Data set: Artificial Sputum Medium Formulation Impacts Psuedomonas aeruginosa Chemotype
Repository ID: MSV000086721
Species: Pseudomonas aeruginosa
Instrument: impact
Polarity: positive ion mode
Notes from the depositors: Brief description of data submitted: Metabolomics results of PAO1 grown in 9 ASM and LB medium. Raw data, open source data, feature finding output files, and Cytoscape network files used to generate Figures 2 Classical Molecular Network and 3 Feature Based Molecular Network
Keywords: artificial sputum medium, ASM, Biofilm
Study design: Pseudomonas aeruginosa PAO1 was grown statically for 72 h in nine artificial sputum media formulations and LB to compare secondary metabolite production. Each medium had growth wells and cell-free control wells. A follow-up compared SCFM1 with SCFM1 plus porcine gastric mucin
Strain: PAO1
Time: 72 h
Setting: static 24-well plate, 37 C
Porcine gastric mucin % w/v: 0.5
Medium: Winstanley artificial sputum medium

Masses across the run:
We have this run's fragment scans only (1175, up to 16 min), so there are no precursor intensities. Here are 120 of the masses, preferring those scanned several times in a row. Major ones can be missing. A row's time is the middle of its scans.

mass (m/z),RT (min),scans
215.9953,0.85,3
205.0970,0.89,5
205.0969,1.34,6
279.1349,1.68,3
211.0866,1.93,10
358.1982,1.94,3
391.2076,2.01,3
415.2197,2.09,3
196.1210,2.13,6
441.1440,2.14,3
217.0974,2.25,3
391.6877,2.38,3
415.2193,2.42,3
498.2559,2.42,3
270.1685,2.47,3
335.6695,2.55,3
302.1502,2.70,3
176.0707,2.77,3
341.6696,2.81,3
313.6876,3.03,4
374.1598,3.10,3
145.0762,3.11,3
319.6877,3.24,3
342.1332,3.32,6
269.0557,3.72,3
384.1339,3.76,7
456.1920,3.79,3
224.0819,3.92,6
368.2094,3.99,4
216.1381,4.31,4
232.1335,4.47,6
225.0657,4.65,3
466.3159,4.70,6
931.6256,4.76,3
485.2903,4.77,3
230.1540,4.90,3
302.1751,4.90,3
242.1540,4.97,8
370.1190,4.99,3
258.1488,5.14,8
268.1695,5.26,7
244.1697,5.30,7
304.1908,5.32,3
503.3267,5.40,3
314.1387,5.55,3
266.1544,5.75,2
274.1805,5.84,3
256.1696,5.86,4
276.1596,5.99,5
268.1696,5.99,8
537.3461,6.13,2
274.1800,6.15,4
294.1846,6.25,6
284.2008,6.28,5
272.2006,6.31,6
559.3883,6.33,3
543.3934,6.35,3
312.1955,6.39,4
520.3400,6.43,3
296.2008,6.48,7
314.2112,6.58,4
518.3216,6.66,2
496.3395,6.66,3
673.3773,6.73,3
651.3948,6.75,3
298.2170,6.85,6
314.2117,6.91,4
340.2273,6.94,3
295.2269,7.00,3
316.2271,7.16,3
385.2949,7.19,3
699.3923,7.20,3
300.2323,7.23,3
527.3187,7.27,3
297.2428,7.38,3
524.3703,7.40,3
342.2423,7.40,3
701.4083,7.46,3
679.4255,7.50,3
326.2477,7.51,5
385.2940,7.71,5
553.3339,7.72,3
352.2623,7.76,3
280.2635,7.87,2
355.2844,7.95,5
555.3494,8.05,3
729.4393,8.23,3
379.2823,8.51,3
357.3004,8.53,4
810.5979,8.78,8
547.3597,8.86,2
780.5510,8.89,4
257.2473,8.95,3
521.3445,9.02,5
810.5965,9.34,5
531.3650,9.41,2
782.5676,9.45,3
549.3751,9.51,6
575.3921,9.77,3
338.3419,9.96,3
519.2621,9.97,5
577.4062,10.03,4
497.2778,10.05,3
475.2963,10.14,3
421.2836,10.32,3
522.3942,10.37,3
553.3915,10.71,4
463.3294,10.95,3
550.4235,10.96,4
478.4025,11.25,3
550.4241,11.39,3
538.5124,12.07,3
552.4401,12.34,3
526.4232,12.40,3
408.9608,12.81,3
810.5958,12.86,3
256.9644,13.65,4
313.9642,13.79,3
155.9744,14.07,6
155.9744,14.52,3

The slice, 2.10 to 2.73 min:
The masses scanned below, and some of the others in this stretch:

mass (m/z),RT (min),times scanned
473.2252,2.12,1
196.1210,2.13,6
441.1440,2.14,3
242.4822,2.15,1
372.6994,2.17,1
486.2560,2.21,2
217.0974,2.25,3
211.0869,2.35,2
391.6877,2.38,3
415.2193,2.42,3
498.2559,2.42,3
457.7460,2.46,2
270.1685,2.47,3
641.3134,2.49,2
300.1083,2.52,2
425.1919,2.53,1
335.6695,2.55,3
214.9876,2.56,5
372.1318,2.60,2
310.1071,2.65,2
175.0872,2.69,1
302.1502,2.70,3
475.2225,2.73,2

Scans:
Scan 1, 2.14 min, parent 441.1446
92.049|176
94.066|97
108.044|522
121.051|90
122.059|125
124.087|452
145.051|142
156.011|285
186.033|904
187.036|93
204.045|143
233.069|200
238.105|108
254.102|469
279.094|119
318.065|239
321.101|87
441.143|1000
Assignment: Likely Cc1cc(C)nc(NS(=O)(=O)c2ccc(NC3OC(CO)C(O)C(O)C3O)cc2)n1 (C18H24N4O7S, [M+H]+). Estimated probability 0.77. Likely class: Benzene and substituted derivatives.
Possible structures for C18H24N4O7S [M+H]+ (probability):
  Cc1cc(C)nc(NS(=O)(=O)c2ccc(NC3OC(CO)C(O)C(O)C3O)cc2)n1 (77%)
  something else (23%)
Annotated peaks:
  441.143 C18H25N4O7S+ (precursor)
  318.065 C12H16NO7S+ from *S(=O)(=O)c1ccc(NC2OC(CO)C(O)C(O)C2O)cc1
  254.102 C12H16NO5+ from *c1ccc(NC2OC(CO)C(O)C(O)C2O)cc1
  233.069 C7H13N4O3S+
  156.011 C6H6NO2S+
  145.051 C7H5N4+
  124.087 C6H10N3+ from *Nc1nc(C)cc(C)n1
  122.059 C5H6N4+•
  121.051 C5H5N4+
  108.044 C6H6NO+
  94.066 C6H8N+
  92.049 C6H6N+

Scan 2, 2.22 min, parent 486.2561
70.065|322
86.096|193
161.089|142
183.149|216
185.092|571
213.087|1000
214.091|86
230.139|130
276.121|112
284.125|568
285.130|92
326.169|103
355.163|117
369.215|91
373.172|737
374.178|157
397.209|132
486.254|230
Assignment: Likely formula C21H35N5O8 ([M+H]+, ion C21H36N5O8+). Estimated probability 0.87. Likely class: Polypeptides.
Annotated peaks:
  486.254 C21H36N5O8+ (precursor)
  397.209 C18H29N4O6+ (loss of C3H7NO2)
  373.172 C15H25N4O7+
  213.087 C9H13N2O4+
  185.092 C8H13N2O3+
  183.149 C10H19N2O+
  86.096 C5H12N+
  70.065 C4H8N+

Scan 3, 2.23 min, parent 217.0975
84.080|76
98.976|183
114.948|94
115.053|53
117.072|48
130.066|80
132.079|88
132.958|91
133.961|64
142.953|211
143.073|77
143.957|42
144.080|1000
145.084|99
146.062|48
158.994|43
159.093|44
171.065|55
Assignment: Likely formula C12H12N2O2 ([M+H]+, ion C12H13N2O2+). This scan alone may not settle the call. Estimated probability 0.88.
Annotated peaks:
  144.080 C10H10N+ (loss of C2H3NO2)
  130.066 C9H8N+ (loss of C3H5NO2)
  115.053 C9H7+

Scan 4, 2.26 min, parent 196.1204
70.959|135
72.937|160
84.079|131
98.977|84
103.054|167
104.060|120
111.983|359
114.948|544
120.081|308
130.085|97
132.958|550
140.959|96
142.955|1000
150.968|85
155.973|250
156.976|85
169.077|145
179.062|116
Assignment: Fragments with one fitting formula: 120.081 C8H10N+. Commonly read as 120.081 (phenylalanine immonium), though other structures fit. No formula scored well. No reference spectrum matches.

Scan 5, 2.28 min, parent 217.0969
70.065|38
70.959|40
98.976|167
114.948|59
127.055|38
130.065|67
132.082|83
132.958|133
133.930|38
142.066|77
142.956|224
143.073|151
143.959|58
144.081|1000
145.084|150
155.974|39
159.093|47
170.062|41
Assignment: Likely formula C12H12N2O2 ([M+H]+, ion C12H13N2O2+). Estimated probability 0.90. Likely class: Indoles and derivatives.
Possible structures for C12H12N2O2 [M+H]+ (probability):
  N-[2-(1H-indol-3-yl)ethyl]-2-oxoacetamide, O=CC(=O)NCCc1c[nH]c2ccccc12 (27%)
  O=CN(C=O)CCc1c[nH]c2ccccc12 (in silico) (7%)
  something else (66%)
Annotated peaks:
  144.081 C10H10N+ (loss of C2H3NO2)
  143.073 C10H9N+•
  142.066 C10H8N+ (loss of C2H5NO2)
  130.065 C9H8N+ (loss of C3H5NO2)

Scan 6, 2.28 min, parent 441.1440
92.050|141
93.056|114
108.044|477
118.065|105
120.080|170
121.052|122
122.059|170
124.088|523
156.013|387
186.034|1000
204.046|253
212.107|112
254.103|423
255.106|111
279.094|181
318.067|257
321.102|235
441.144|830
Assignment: Likely Cc1cc(C)nc(NS(=O)(=O)c2ccc(NC3OC(CO)C(O)C(O)C3O)cc2)n1 (C18H24N4O7S, [M+H]+). Estimated probability 0.75. Likely class: Benzene and substituted derivatives.
Possible structures for C18H24N4O7S [M+H]+ (probability):
  Cc1cc(C)nc(NS(=O)(=O)c2ccc(NC3OC(CO)C(O)C(O)C3O)cc2)n1 (75%)
  something else (25%)
Annotated peaks:
  441.144 C18H25N4O7S+ (precursor)
  321.102 C14H17N4O3S+
  318.067 C15H14N2O4S+•
  254.103 C12H16NO5+ from *c1ccc(NC2OC(CO)C(O)C(O)C2O)cc1
  212.107 C14H14NO+
  204.046 C9H8N4S+•
  124.088 C6H10N3+ from *Nc1nc(C)cc(C)n1
  122.059 C7H8NO+
  118.065 C8H8N+
  108.044 C6H6NO+
  92.050 C6H6N+

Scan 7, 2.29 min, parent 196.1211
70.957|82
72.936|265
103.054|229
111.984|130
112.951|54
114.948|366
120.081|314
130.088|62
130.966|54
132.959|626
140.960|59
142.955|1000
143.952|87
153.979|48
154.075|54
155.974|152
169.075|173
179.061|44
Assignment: Fragments with one fitting formula: 120.081 C8H10N+. Commonly read as 120.081 (phenylalanine immonium), though other structures fit. No formula scored well. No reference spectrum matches.

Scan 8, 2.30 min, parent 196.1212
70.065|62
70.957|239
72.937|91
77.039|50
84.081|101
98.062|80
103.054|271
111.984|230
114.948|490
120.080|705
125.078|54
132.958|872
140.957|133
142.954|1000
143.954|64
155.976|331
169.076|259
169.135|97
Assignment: Fragments with one fitting formula: 120.080 C8H10N+. Commonly read as 120.080 (phenylalanine immonium), though other structures fit. No formula scored well. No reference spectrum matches.

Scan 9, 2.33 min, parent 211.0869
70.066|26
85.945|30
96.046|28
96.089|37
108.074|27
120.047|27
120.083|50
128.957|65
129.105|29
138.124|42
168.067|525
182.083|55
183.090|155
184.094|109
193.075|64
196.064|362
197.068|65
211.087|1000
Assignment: Likely formula C13H10N2O ([M+H]+, ion C13H11N2O+). This scan alone may not settle the call. Estimated probability 0.88.
Possible structures (probability):
  Pyocyanin, C[n+]1c2ccccc2nc2c([O-])cccc21 as [M+H]+ (35%)
  C[n+]1c2ccccc2nc2cc(O)ccc21 as [M]+ (5%)
  something else (60%)
Annotated peaks:
  211.087 C13H11N2O+ (precursor)
  196.064 C12H8N2O+•
  193.075 C13H9N2+ (loss of H2O)
  168.067 C11H8N2+•

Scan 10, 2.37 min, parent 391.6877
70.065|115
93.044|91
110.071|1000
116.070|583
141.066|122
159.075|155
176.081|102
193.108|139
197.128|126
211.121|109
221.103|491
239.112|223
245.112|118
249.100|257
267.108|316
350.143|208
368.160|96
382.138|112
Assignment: Fragments with one fitting formula: 116.070 C5H10NO2+, 110.071 C5H8N3+, 93.044 C5H5N2+, 70.065 C4H8N+. Commonly read as 110.071 (histidine immonium), though other structures fit. No formula scored well. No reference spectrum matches.

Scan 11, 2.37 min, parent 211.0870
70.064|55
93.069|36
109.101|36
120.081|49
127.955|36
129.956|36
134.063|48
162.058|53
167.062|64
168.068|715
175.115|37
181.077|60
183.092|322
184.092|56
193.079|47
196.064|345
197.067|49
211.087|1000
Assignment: Likely formula C13H10N2O ([M+H]+, ion C13H11N2O+). This scan alone may not settle the call. Estimated probability 0.88.
Possible structures (probability):
  Pyocyanin, C[n+]1c2ccccc2nc2c([O-])cccc21 as [M+H]+ (35%)
  C[n+]1c2ccccc2nc2cc(O)ccc21 as [M]+ (5%)
  something else (60%)
Annotated peaks:
  211.087 C13H11N2O+ (precursor)
  183.092 C12H11N2+ (loss of CO)
  181.077 C12H9N2+ (loss of CH2O)
  168.068 C11H8N2+•

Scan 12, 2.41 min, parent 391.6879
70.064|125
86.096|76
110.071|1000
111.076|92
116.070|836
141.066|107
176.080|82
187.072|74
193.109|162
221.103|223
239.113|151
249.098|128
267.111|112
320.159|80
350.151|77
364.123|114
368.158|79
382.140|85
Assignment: Fragments with one fitting formula: 141.066 C6H9N2O2+, 116.070 C5H10NO2+, 110.071 C5H8N3+, 86.096 C5H12N+, 70.064 C4H8N+. Commonly read as 110.071 (histidine immonium), though other structures fit. No formula scored well. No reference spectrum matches.

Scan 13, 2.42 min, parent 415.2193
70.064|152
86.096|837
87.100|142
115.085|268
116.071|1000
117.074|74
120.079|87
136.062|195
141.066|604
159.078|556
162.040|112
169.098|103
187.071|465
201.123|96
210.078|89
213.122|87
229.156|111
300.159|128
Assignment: Ion formula probably C18H31N4O7+. Estimated probability 0.52.
Annotated peaks:
  300.159 C16H20N4O2+•
  201.123 C9H17N2O3+
  187.071 C7H11N2O4+
  169.098 C8H13N2O2+
  162.040 C5H8NO5+
  159.078 C9H9N3+•
  141.066 C6H9N2O2+
  116.071 C5H10NO2+
  86.096 C5H12N+

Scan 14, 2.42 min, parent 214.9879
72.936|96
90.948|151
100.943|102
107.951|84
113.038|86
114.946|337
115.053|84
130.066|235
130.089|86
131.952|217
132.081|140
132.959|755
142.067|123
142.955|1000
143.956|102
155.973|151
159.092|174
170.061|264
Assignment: Reads as inorganic or metal-containing ion. Estimated probability 0.80.

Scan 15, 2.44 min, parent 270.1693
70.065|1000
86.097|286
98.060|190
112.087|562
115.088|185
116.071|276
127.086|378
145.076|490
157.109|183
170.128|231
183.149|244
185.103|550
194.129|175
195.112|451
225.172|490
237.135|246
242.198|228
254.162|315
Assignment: Fragments with one fitting formula: 145.076 C9H9N2+, 116.071 C5H10NO2+, 112.087 C5H10N3+, 70.065 C4H8N+. Commonly read as 70.065 (proline immonium), though other structures fit. No formula scored well. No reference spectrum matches.

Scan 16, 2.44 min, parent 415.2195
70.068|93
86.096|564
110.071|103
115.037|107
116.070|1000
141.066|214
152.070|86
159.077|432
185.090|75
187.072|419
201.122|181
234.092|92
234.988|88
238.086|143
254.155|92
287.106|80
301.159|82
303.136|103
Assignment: Likely formula C18H30N4O7 ([M+H]+, ion C18H31N4O7+). This scan alone may not settle the call. Estimated probability 0.72.
Annotated peaks:
  254.155 C17H20NO+
  238.086 C15H12NO2+
  159.077 C6H11N2O3+
  141.066 C6H9N2O2+
  116.070 C5H10NO2+
  110.071 C5H8N3+
  86.096 C5H12N+

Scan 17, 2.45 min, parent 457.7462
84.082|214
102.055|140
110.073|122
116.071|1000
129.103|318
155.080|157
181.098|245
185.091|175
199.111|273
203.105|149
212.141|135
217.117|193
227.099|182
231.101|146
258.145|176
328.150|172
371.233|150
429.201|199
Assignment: Fragments with one fitting formula: 129.103 C6H13N2O+, 116.071 C5H10NO2+, 102.055 C4H8NO2+. No formula scored well. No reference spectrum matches.

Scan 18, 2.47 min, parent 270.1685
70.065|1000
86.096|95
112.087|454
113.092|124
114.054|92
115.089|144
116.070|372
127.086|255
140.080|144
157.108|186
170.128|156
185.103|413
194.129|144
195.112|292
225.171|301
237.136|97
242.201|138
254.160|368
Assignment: Fragments with one fitting formula: 157.108 C6H13N4O+, 86.096 C5H12N+, 70.065 C4H8N+. Commonly read as 70.065 (proline immonium), though other structures fit. No formula scored well. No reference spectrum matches.

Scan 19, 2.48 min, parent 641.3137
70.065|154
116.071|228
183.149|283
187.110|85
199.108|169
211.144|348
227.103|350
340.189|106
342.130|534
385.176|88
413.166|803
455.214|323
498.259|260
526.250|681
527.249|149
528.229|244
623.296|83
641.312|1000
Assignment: Likely formula C28H44N6O11 ([M+H]+, ion C28H45N6O11+). Estimated probability 0.77.
Possible structures for C28H44N6O11 [M+H]+ (probability):
  CCC(C)C(N)C(=O)N1CCCC1C(=O)NC(CCC(=O)O)C(=O)NC(CC(=O)O)C(=O)NC(C)C(=O)N1CCCC1C(=O)O (in silico) (12%)
  something else (88%)
Annotated peaks:
  641.312 C28H45N6O11+ (precursor)
  528.229 C22H34N5O10+
  526.250 C23H36N5O9+
  498.259 C27H36N3O6+
  455.214 C20H31N4O8+
  413.166 C17H25N4O8+
  385.176 C21H25N2O5+
  342.130 C14H20N3O7+
  211.144 C11H19N2O2+
  199.108 C9H15N2O3+
  187.110 C11H13N3+•
  183.149 C10H19N2O+
  116.071 C5H10NO2+
  70.065 C4H8N+

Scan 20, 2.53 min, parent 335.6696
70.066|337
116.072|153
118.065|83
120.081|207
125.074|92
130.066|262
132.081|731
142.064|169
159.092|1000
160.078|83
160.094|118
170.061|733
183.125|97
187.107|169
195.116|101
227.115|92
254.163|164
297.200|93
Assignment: Fragments with one fitting formula: 132.081 C9H10N+, 130.066 C9H8N+, 120.081 C8H10N+, 118.065 C8H8N+. Commonly read as 130.066 (indole methylene), 120.081 (phenylalanine immonium), though other structures fit. No formula scored well. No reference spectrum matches.

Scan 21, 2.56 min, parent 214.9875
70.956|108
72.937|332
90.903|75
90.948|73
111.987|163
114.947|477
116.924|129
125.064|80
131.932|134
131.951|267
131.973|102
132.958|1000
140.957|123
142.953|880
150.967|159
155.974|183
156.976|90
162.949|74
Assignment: Reads as inorganic or metal-containing ion. Estimated probability 0.80.

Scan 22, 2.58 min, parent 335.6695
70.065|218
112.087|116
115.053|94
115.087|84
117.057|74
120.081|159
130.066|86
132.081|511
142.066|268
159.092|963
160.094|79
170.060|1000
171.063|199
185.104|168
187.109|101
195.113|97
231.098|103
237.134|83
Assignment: Fragments with one fitting formula: 132.081 C9H10N+, 130.066 C9H8N+, 120.081 C8H10N+, 115.087 C5H11N2O+, 115.053 C9H7+, 70.065 C4H8N+. Commonly read as 120.081 (phenylalanine immonium), 70.065 (proline immonium), though other structures fit. No formula scored well. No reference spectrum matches.

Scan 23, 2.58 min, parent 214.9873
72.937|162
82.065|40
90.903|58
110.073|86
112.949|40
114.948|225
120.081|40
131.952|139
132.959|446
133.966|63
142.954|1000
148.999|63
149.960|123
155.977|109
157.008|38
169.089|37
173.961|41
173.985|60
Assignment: Reads as inorganic or metal-containing ion. Estimated probability 0.80.

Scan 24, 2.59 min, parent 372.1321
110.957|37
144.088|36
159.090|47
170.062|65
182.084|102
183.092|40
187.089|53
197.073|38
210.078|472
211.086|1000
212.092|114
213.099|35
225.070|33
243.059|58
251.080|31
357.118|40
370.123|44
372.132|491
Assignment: Ion formula probably C20H17F3N3O+. Estimated probability 0.65.
Possible structures for C20H16F3N3O [M+H]+ (probability):
  O=C(Nc1cccc(C(F)(F)F)c1)c1ccccc1NCc1ccncc1 (40%)
  something else (60%)
Annotated peaks:
  372.132 C20H17F3N3O+ (precursor)
  211.086 C13H11N2O+
  210.078 C13H10N2O+•
  182.084 C12H10N2+•

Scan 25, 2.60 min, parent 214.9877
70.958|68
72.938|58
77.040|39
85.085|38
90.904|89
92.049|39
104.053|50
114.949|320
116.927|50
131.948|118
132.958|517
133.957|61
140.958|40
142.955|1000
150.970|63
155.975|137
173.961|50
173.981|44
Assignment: Reads as inorganic or metal-containing ion. Estimated probability 0.80.

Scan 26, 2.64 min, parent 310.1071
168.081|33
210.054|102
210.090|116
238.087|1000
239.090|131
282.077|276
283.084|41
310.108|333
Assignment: Ion formula probably C18H16NO4+. Estimated probability 0.58.
Annotated peaks:
  310.108 C18H16NO4+ (precursor)
  282.077 C16H12NO4+ (loss of C2H4)
  238.087 C15H12NO2+ (loss of C3H4O2)
  210.054 C13H8NO2+

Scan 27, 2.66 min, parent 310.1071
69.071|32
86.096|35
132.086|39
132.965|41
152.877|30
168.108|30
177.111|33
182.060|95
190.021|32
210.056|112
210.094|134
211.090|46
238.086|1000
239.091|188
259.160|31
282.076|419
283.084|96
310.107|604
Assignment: Likely formula C18H15NO4 ([M+H]+, ion C18H16NO4+). This scan alone may not settle the call. Estimated probability 0.75.
Annotated peaks:
  310.107 C18H16NO4+ (precursor)
  282.076 C16H12NO4+ (loss of C2H4)
  238.086 C15H12NO2+ (loss of C3H4O2)
  182.060 C12H8NO+

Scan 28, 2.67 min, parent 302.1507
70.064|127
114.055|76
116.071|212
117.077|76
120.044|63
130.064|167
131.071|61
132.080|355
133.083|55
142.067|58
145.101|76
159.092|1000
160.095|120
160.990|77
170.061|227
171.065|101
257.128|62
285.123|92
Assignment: Tentatively trp-pro, NC(Cc1c[nH]c2ccccc12)C(=O)N1CCCC1C(=O)O or a related isomer (C16H19N3O3, [M+H]+). This scan alone may not settle the call. Estimated probability 0.68.
Possible structures for C16H19N3O3 [M+H]+ (probability):
  trp-pro, NC(Cc1c[nH]c2ccccc12)C(=O)N1CCCC1C(=O)O (35%)
  NC(Cc1cc2ccccc2[nH]1)C(=O)N1CCCC1C(=O)O (3%)
  something else (62%)
Annotated peaks:
  285.123 C16H17N2O3+ (loss of NH3)
  257.128 C15H17N2O2+ (loss of CH3NO)
  170.061 C11H8NO+
  159.092 C10H11N2+
  145.101 C11H13+
  132.080 C9H10N+
  120.044 C7H6NO+
  116.071 C5H10NO2+
  114.055 C5H8NO2+

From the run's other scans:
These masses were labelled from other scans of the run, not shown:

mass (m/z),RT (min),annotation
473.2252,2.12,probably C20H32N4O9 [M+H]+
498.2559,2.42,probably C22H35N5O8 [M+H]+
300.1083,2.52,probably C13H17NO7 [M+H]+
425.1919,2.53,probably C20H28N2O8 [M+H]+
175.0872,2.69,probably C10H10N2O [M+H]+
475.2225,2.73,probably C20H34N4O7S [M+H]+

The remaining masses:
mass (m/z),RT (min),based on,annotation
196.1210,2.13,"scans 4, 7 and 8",unknown
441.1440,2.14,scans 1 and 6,"likely Cc1cc(C)nc(NS(=O)(=O)c2ccc(NC3OC(CO)C(O)C(O)C3O)cc2)n1, C18H24N4O7S [M+H]+"
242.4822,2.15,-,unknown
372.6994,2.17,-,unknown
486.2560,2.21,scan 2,probably C21H35N5O8 [M+H]+
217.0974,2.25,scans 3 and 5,probably C12H12N2O2 [M+H]+
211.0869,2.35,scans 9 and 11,probably C13H10N2O [M+H]+
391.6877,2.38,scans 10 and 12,unknown
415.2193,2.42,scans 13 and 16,probably C18H30N4O7 [M+H]+
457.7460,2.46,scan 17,unknown
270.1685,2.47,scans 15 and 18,unknown
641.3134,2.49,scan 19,probably C28H44N6O11 [M+H]+
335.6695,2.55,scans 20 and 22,unknown
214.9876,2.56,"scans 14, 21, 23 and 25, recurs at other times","probably an inorganic or metal-containing ion (perhaps background, or a peak's tail)"
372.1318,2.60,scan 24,tentatively C20H17F3N3O+
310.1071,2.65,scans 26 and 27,probably C18H15NO4 [M+H]+
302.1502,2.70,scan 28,"tentatively trp-pro or an isomer, C16H19N3O3 [M+H]+"